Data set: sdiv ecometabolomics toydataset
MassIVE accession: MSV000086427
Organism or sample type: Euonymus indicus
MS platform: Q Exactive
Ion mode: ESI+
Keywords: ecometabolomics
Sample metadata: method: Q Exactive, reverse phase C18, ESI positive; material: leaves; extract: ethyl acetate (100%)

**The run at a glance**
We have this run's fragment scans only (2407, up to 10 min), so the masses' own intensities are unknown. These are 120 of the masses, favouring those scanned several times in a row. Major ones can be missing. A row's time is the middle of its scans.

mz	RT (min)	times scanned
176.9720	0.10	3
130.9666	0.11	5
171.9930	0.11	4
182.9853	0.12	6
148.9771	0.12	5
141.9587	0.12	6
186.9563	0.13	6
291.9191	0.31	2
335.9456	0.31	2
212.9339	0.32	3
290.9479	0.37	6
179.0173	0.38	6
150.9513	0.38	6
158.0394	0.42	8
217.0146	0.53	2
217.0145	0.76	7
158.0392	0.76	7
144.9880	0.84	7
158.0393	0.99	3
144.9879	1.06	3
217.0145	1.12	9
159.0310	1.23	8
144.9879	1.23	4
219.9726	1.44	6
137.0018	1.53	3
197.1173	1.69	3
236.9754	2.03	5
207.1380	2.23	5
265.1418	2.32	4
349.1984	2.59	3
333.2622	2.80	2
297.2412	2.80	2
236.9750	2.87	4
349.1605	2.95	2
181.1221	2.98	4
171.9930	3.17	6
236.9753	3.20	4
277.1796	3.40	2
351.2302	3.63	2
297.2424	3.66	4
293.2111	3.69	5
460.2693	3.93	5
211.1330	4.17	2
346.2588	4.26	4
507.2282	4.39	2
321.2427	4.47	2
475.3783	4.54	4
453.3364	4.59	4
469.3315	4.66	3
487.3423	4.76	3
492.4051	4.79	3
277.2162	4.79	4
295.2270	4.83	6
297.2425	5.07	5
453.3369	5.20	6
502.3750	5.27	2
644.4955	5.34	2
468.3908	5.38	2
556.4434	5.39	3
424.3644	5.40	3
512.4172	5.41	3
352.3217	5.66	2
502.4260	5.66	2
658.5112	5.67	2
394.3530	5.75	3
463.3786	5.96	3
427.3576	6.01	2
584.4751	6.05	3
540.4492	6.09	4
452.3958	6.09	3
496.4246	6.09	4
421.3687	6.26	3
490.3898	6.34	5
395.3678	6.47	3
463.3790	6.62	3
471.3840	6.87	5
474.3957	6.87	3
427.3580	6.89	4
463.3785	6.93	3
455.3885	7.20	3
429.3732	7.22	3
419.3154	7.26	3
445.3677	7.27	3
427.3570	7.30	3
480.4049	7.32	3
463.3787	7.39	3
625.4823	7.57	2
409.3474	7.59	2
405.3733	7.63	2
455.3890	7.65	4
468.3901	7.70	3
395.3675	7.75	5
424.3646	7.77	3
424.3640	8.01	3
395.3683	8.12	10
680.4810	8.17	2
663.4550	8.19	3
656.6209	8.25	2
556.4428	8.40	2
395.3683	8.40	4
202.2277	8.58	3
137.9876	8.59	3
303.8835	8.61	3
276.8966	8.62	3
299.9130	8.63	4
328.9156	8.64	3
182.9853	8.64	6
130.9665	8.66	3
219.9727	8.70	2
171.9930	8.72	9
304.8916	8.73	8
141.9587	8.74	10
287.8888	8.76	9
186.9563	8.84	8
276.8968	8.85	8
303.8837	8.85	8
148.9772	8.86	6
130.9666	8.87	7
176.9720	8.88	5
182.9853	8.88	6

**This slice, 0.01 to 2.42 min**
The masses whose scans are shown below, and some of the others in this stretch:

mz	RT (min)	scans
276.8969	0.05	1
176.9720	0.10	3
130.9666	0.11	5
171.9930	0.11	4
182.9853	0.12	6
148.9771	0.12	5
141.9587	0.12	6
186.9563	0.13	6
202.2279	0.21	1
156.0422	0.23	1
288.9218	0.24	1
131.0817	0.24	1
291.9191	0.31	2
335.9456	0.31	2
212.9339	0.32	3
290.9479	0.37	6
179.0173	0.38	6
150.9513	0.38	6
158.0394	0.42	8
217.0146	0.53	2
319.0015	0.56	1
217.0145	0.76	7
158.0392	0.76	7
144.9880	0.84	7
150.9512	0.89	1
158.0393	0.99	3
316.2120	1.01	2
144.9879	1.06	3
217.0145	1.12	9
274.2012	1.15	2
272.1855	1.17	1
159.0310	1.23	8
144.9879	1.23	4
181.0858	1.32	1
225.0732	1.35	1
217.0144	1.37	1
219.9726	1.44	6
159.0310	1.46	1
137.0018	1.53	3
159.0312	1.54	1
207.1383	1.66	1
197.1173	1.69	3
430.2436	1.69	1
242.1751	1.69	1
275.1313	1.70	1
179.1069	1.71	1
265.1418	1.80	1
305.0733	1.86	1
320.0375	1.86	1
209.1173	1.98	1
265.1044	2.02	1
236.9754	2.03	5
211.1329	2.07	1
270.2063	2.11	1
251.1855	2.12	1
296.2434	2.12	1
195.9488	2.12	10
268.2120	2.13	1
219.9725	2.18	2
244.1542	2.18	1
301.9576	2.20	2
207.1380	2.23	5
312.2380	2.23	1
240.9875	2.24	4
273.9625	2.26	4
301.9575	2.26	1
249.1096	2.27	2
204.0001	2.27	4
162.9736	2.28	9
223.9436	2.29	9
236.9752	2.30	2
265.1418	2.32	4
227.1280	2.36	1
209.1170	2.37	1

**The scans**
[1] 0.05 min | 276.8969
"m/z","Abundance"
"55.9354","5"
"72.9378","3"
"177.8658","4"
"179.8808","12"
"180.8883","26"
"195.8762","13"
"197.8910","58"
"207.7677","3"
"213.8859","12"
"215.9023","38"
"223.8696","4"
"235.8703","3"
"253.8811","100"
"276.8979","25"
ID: Likely inorganic or metal-containing ion.

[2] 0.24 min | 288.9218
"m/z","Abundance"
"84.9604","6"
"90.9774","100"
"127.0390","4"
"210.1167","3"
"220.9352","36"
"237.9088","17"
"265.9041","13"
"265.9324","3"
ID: Likely inorganic or metal-containing ion.

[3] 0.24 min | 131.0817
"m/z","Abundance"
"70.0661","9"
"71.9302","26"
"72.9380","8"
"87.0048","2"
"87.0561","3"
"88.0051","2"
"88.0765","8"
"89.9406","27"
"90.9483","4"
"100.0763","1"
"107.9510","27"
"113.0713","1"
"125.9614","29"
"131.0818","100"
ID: Mass differences fit HNCO to 88.0765. Tentative composition C5H11N2O2+. This spectrum alone may not be enough to confirm it.

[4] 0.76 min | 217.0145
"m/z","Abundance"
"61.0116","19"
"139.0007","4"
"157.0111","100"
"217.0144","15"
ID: Tentative composition C6H10NaO5S+. This spectrum alone may not be enough to confirm it.

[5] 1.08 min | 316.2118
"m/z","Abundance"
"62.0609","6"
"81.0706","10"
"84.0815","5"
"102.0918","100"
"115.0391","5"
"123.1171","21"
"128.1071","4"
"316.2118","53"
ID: C16H30NO5+; most likely C16H29NO5 as [M+H]+. No structure assigned. Likely class: Fatty Acyls.
Ranked candidates for C16H29NO5 [M+H]+:
  COC(=O)CCC(=O)OCCN1C(C)(C)CC(O)CC1(C)C 0.11
  CC1(C)CC(OC(=O)CCCC(=O)O)CC(C)(C)N1CCO (in silico) 0.03
  COC(=O)CCC(=O)OC1CC(C)(C)N(CCO)C(C)(C)C1 (in silico) 0.03
  none of these 0.83

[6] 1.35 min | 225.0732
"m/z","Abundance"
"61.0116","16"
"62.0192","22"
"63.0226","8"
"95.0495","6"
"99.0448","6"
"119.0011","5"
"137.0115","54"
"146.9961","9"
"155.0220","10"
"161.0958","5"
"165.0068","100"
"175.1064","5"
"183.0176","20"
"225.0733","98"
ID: Small ions: 99.0448 C5H7O2+, 95.0495 C6H7O+.

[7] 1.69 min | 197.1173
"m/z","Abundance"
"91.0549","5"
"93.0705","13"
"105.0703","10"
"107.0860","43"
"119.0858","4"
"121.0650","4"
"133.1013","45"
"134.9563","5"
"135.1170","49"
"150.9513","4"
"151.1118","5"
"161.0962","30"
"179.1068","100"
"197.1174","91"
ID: Neutral formula C11H16O3 ([M+H]+); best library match Loliolide, SMILES CC1(C)CC(O)CC2(C)OC(=O)C=C12.

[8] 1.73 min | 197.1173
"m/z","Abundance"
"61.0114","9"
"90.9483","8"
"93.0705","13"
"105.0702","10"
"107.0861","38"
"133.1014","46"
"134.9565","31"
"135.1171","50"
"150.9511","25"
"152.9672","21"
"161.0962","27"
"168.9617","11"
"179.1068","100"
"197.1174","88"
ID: Losses: H2O (water) to 179.1068. [M+H]+ of C11H16O3. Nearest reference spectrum Loliolide, C12(C)CC(O)CC(C)(C)C1=CC(=O)O2; the fit is partial, so an isomer is as likely.

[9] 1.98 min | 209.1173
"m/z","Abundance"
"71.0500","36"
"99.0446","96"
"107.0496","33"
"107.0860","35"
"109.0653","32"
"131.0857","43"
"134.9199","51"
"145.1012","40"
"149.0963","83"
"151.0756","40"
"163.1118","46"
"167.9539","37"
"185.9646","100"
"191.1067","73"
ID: Mass differences fit H2O to 191.1067, CH2O2 to 163.1118, C2H4O2 to 149.0963, CH2O2 + H2O to 145.1012. Assigned ions: 191.1067 C12H15O2+, 163.1118 C11H15O+, 149.0963 C10H13O+, 145.1012 C11H13+, 131.0857 C10H11+, 99.0446 C5H7O2+. Ion formula C12H17O3+; adduct and structure open.

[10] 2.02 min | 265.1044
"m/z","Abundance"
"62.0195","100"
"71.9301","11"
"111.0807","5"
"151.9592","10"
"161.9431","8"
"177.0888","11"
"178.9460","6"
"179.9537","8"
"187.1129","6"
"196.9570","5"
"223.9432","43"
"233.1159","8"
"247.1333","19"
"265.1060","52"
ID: Tentative composition C12H18NaO5+. This ion alone may not settle the call. Much of the strong signal is not assigned to this ion.

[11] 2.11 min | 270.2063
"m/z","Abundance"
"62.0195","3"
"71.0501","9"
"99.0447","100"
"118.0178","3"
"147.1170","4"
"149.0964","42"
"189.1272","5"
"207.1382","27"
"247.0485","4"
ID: Assigned ions: 207.1382 C13H19O2+, 99.0447 C5H7O2+, 71.0501 C4H7O+. Tentative composition C15H28NO3+.

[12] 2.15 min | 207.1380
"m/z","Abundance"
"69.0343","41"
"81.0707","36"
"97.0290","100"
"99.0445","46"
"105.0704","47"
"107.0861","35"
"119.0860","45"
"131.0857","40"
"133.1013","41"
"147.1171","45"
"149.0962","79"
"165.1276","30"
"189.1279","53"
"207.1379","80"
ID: Fragments: 149.0962 C10H13O+, 97.0290 C5H5O2+. Ion formula C13H19O2+; adduct and structure open.

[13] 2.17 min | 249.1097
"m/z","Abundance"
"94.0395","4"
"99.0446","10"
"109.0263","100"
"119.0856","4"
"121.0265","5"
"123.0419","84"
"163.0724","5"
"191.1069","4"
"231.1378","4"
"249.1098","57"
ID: Tentative composition C12H18NaO4+.

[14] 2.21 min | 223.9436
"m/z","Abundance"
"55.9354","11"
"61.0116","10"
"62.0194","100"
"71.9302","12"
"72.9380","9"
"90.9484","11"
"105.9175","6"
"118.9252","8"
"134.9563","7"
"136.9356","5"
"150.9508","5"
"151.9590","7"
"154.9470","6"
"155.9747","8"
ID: Likely inorganic or metal-containing ion.

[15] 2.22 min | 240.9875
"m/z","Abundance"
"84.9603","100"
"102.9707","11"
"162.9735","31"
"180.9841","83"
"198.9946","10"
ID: Likely inorganic or metal-containing ion. This scan alone may not settle the call.

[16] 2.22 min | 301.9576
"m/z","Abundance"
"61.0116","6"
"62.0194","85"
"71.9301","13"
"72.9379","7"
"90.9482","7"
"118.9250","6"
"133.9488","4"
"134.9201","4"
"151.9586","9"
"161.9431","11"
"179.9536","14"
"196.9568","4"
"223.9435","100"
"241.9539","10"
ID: Likely inorganic or metal-containing ion.

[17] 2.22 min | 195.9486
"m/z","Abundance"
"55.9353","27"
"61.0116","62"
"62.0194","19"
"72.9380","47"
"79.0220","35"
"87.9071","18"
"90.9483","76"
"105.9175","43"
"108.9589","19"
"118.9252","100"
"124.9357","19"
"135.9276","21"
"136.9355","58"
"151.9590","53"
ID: Likely inorganic or metal-containing ion.

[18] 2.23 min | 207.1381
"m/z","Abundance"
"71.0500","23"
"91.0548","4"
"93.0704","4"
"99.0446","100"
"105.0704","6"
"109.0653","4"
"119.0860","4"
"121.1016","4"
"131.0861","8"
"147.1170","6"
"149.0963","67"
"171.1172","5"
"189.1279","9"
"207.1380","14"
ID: Assigned ions: 149.0963 C10H13O+, 99.0446 C5H7O2+, 71.0500 C4H7O+. Ion formula C13H19O2+; adduct and structure open.

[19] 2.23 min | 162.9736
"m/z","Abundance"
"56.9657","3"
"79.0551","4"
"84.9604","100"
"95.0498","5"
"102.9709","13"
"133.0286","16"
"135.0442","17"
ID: Probably not a sample metabolite as such: calcium adduct ion, CaC3H7O3S+.

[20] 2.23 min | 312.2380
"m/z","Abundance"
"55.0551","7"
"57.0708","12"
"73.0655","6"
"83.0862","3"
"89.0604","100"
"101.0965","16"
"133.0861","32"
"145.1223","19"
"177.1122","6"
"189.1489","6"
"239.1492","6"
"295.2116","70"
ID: Mass differences fit NH3 to 295.2116. Peaks explained: 295.2116 C14H31O6+, 145.1223 C8H17O2+, 133.0861 C6H13O3+, 89.0604 C4H9O2+. [M+NH4]+ of C14H30O6, probably 2-[2-[2-[2-(2-butoxyethoxy)ethoxy]ethoxy]ethoxy]ethanol, CCCCOCCOCCOCCOCCOCCO.
Ranked candidates for C14H30O6 [M+NH4]+:
  2-[2-[2-[2-(2-butoxyethoxy)ethoxy]ethoxy]ethoxy]ethanol, CCCCOCCOCCOCCOCCOCCO 0.73
  none of these 0.27

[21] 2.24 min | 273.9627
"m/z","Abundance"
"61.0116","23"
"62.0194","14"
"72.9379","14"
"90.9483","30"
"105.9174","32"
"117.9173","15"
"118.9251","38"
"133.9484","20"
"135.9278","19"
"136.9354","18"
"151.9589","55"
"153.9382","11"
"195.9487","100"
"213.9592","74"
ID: Likely inorganic or metal-containing ion.

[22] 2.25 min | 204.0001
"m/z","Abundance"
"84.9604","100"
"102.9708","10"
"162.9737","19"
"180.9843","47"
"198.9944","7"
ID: Likely inorganic or metal-containing ion.

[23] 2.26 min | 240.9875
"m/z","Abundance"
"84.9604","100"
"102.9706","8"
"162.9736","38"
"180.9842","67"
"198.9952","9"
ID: Likely inorganic or metal-containing ion.

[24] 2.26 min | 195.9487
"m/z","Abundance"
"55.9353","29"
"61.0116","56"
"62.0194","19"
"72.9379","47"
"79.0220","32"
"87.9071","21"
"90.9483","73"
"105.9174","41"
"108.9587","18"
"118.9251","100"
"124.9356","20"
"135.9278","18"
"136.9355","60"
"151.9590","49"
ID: Likely inorganic or metal-containing ion.

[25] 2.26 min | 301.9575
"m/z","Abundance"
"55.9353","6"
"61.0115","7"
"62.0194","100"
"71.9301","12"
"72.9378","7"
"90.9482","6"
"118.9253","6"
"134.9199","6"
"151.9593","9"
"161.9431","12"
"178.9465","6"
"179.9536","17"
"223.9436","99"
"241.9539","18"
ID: Likely inorganic or metal-containing ion.

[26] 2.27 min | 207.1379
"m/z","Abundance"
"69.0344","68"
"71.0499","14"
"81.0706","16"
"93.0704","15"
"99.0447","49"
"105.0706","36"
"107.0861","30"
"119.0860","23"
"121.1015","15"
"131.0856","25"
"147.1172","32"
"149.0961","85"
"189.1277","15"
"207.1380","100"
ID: Assigned ions: 149.0961 C10H13O+, 99.0447 C5H7O2+, 69.0344 C4H5O+. Ion formula C13H19O2+; adduct and structure open.

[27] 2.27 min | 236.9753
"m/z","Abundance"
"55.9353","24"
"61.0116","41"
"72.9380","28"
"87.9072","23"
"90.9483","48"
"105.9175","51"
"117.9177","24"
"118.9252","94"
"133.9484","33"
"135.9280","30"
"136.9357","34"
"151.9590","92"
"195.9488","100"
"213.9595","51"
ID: Likely inorganic or metal-containing ion.

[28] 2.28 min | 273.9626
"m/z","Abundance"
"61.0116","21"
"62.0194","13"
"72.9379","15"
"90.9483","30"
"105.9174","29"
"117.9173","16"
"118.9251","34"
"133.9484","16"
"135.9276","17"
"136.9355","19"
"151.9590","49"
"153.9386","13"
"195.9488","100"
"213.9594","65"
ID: Likely inorganic or metal-containing ion.

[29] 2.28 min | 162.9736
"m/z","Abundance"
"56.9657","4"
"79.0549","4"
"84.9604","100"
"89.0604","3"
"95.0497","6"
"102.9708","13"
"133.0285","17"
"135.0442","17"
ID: Probably not a sample metabolite as such: calcium adduct ion, CaC3H7O3S+.

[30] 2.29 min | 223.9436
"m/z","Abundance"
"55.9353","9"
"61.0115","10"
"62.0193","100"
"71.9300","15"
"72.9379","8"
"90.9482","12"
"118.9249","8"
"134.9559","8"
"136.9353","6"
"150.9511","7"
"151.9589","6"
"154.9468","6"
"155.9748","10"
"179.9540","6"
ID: Likely inorganic or metal-containing ion.

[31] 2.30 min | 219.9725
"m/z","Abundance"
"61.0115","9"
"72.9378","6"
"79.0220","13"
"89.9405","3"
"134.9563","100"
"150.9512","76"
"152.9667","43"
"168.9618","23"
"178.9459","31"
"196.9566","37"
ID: Likely inorganic or metal-containing ion.

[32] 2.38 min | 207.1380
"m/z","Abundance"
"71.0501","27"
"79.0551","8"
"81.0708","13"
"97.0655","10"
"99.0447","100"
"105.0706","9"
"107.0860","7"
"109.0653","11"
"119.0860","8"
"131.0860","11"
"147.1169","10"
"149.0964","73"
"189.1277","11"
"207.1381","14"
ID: Assigned ions: 149.0964 C10H13O+, 99.0447 C5H7O2+, 71.0501 C4H7O+. Ion formula C13H19O2+; adduct and structure open.

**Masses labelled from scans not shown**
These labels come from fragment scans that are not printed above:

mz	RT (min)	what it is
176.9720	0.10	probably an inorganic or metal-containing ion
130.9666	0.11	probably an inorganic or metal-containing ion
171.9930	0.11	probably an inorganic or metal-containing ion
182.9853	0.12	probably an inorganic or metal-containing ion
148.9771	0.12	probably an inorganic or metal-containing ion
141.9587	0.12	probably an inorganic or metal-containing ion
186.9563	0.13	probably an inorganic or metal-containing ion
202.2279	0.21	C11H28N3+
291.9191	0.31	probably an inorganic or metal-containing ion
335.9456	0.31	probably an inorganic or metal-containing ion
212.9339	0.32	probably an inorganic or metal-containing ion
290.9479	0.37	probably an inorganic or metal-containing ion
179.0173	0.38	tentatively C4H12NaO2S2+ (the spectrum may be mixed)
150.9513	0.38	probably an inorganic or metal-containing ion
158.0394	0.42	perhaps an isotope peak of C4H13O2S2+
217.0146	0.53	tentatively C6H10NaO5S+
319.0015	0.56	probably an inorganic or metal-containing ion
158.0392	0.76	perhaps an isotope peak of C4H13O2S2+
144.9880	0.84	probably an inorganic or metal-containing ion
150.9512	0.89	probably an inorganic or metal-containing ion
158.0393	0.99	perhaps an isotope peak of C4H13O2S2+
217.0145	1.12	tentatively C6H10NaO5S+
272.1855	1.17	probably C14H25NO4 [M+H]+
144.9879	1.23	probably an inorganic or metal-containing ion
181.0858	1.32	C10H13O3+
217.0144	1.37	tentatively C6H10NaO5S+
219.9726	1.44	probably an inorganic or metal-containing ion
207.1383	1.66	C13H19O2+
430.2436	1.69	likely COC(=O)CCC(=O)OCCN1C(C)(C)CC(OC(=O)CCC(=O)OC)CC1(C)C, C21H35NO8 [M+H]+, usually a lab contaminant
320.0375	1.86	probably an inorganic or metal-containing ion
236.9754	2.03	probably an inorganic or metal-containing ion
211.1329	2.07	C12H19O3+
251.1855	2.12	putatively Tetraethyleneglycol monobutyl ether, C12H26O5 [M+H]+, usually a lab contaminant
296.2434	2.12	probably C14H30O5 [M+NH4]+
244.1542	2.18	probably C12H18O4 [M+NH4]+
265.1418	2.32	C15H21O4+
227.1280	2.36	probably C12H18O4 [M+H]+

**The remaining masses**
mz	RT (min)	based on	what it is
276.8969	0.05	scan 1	probably an inorganic or metal-containing ion
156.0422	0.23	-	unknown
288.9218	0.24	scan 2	probably an inorganic or metal-containing ion
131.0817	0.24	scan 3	tentatively C5H11N2O2+
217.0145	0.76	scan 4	tentatively C6H10NaO5S+
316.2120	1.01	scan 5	probably C16H29NO5 [M+H]+
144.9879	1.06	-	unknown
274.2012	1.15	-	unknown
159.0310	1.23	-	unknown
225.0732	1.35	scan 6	unknown
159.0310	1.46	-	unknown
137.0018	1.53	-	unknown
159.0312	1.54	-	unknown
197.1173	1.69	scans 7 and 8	putatively Loliolide, C11H16O3 [M+H]+
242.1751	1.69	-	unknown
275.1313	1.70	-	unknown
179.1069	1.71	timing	probably [M+H-H2O]+ of the molecule that gives 197.1173 (putatively Loliolide)
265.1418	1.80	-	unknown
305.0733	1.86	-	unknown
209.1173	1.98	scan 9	C12H17O3+
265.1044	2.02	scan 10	tentatively C12H18NaO5+ (the spectrum may be mixed)
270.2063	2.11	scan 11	tentatively C15H28NO3+
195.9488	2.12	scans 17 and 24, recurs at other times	probably an inorganic or metal-containing ion (perhaps background, or a peak's tail)
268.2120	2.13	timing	probably [M+NH4]+ of the molecule that gives 251.1855 (putatively Tetraethyleneglycol monobutyl ether), usually a lab contaminant
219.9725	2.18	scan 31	probably an inorganic or metal-containing ion
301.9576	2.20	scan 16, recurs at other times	probably an inorganic or metal-containing ion (perhaps background, or a peak's tail)
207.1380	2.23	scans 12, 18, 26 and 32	C13H19O2+
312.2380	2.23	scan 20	likely 2-[2-[2-[2-(2-butoxyethoxy)ethoxy]ethoxy]ethoxy]ethanol, C14H30O6 [M+NH4]+, usually a lab contaminant
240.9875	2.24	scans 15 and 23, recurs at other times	probably an inorganic or metal-containing ion (perhaps background, or a peak's tail)
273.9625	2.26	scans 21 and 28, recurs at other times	probably an inorganic or metal-containing ion (perhaps background, or a peak's tail)
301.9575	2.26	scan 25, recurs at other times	probably an inorganic or metal-containing ion (perhaps background, or a peak's tail)
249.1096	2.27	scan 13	tentatively C12H18NaO4+
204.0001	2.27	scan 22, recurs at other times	probably an inorganic or metal-containing ion (perhaps background, or a peak's tail)
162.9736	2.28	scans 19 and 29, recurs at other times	probably a calcium adduct ion (perhaps background, or a peak's tail)
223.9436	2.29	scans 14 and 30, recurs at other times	probably an inorganic or metal-containing ion (perhaps background, or a peak's tail)
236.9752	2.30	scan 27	probably an inorganic or metal-containing ion
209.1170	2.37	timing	probably [M+H-H2O]+ of the molecule that gives 227.1280 (C12H18O4)

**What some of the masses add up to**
- At 1.69 min, 2 masses probably come from one molecule, putatively Loliolide (C11H16O3): 197.1173 [M+H]+ and 179.1069 [M+H-H2O]+.
- At 2.12 min, 2 masses probably come from one molecule, putatively Tetraethyleneglycol monobutyl ether (C12H26O5), usually a lab contaminant: 251.1855 [M+H]+ and 268.2120 [M+NH4]+.
- At 2.36 min, 2 masses probably come from one molecule, C12H18O4: 227.1280 [M+H]+ and 209.1170 [M+H-H2O]+.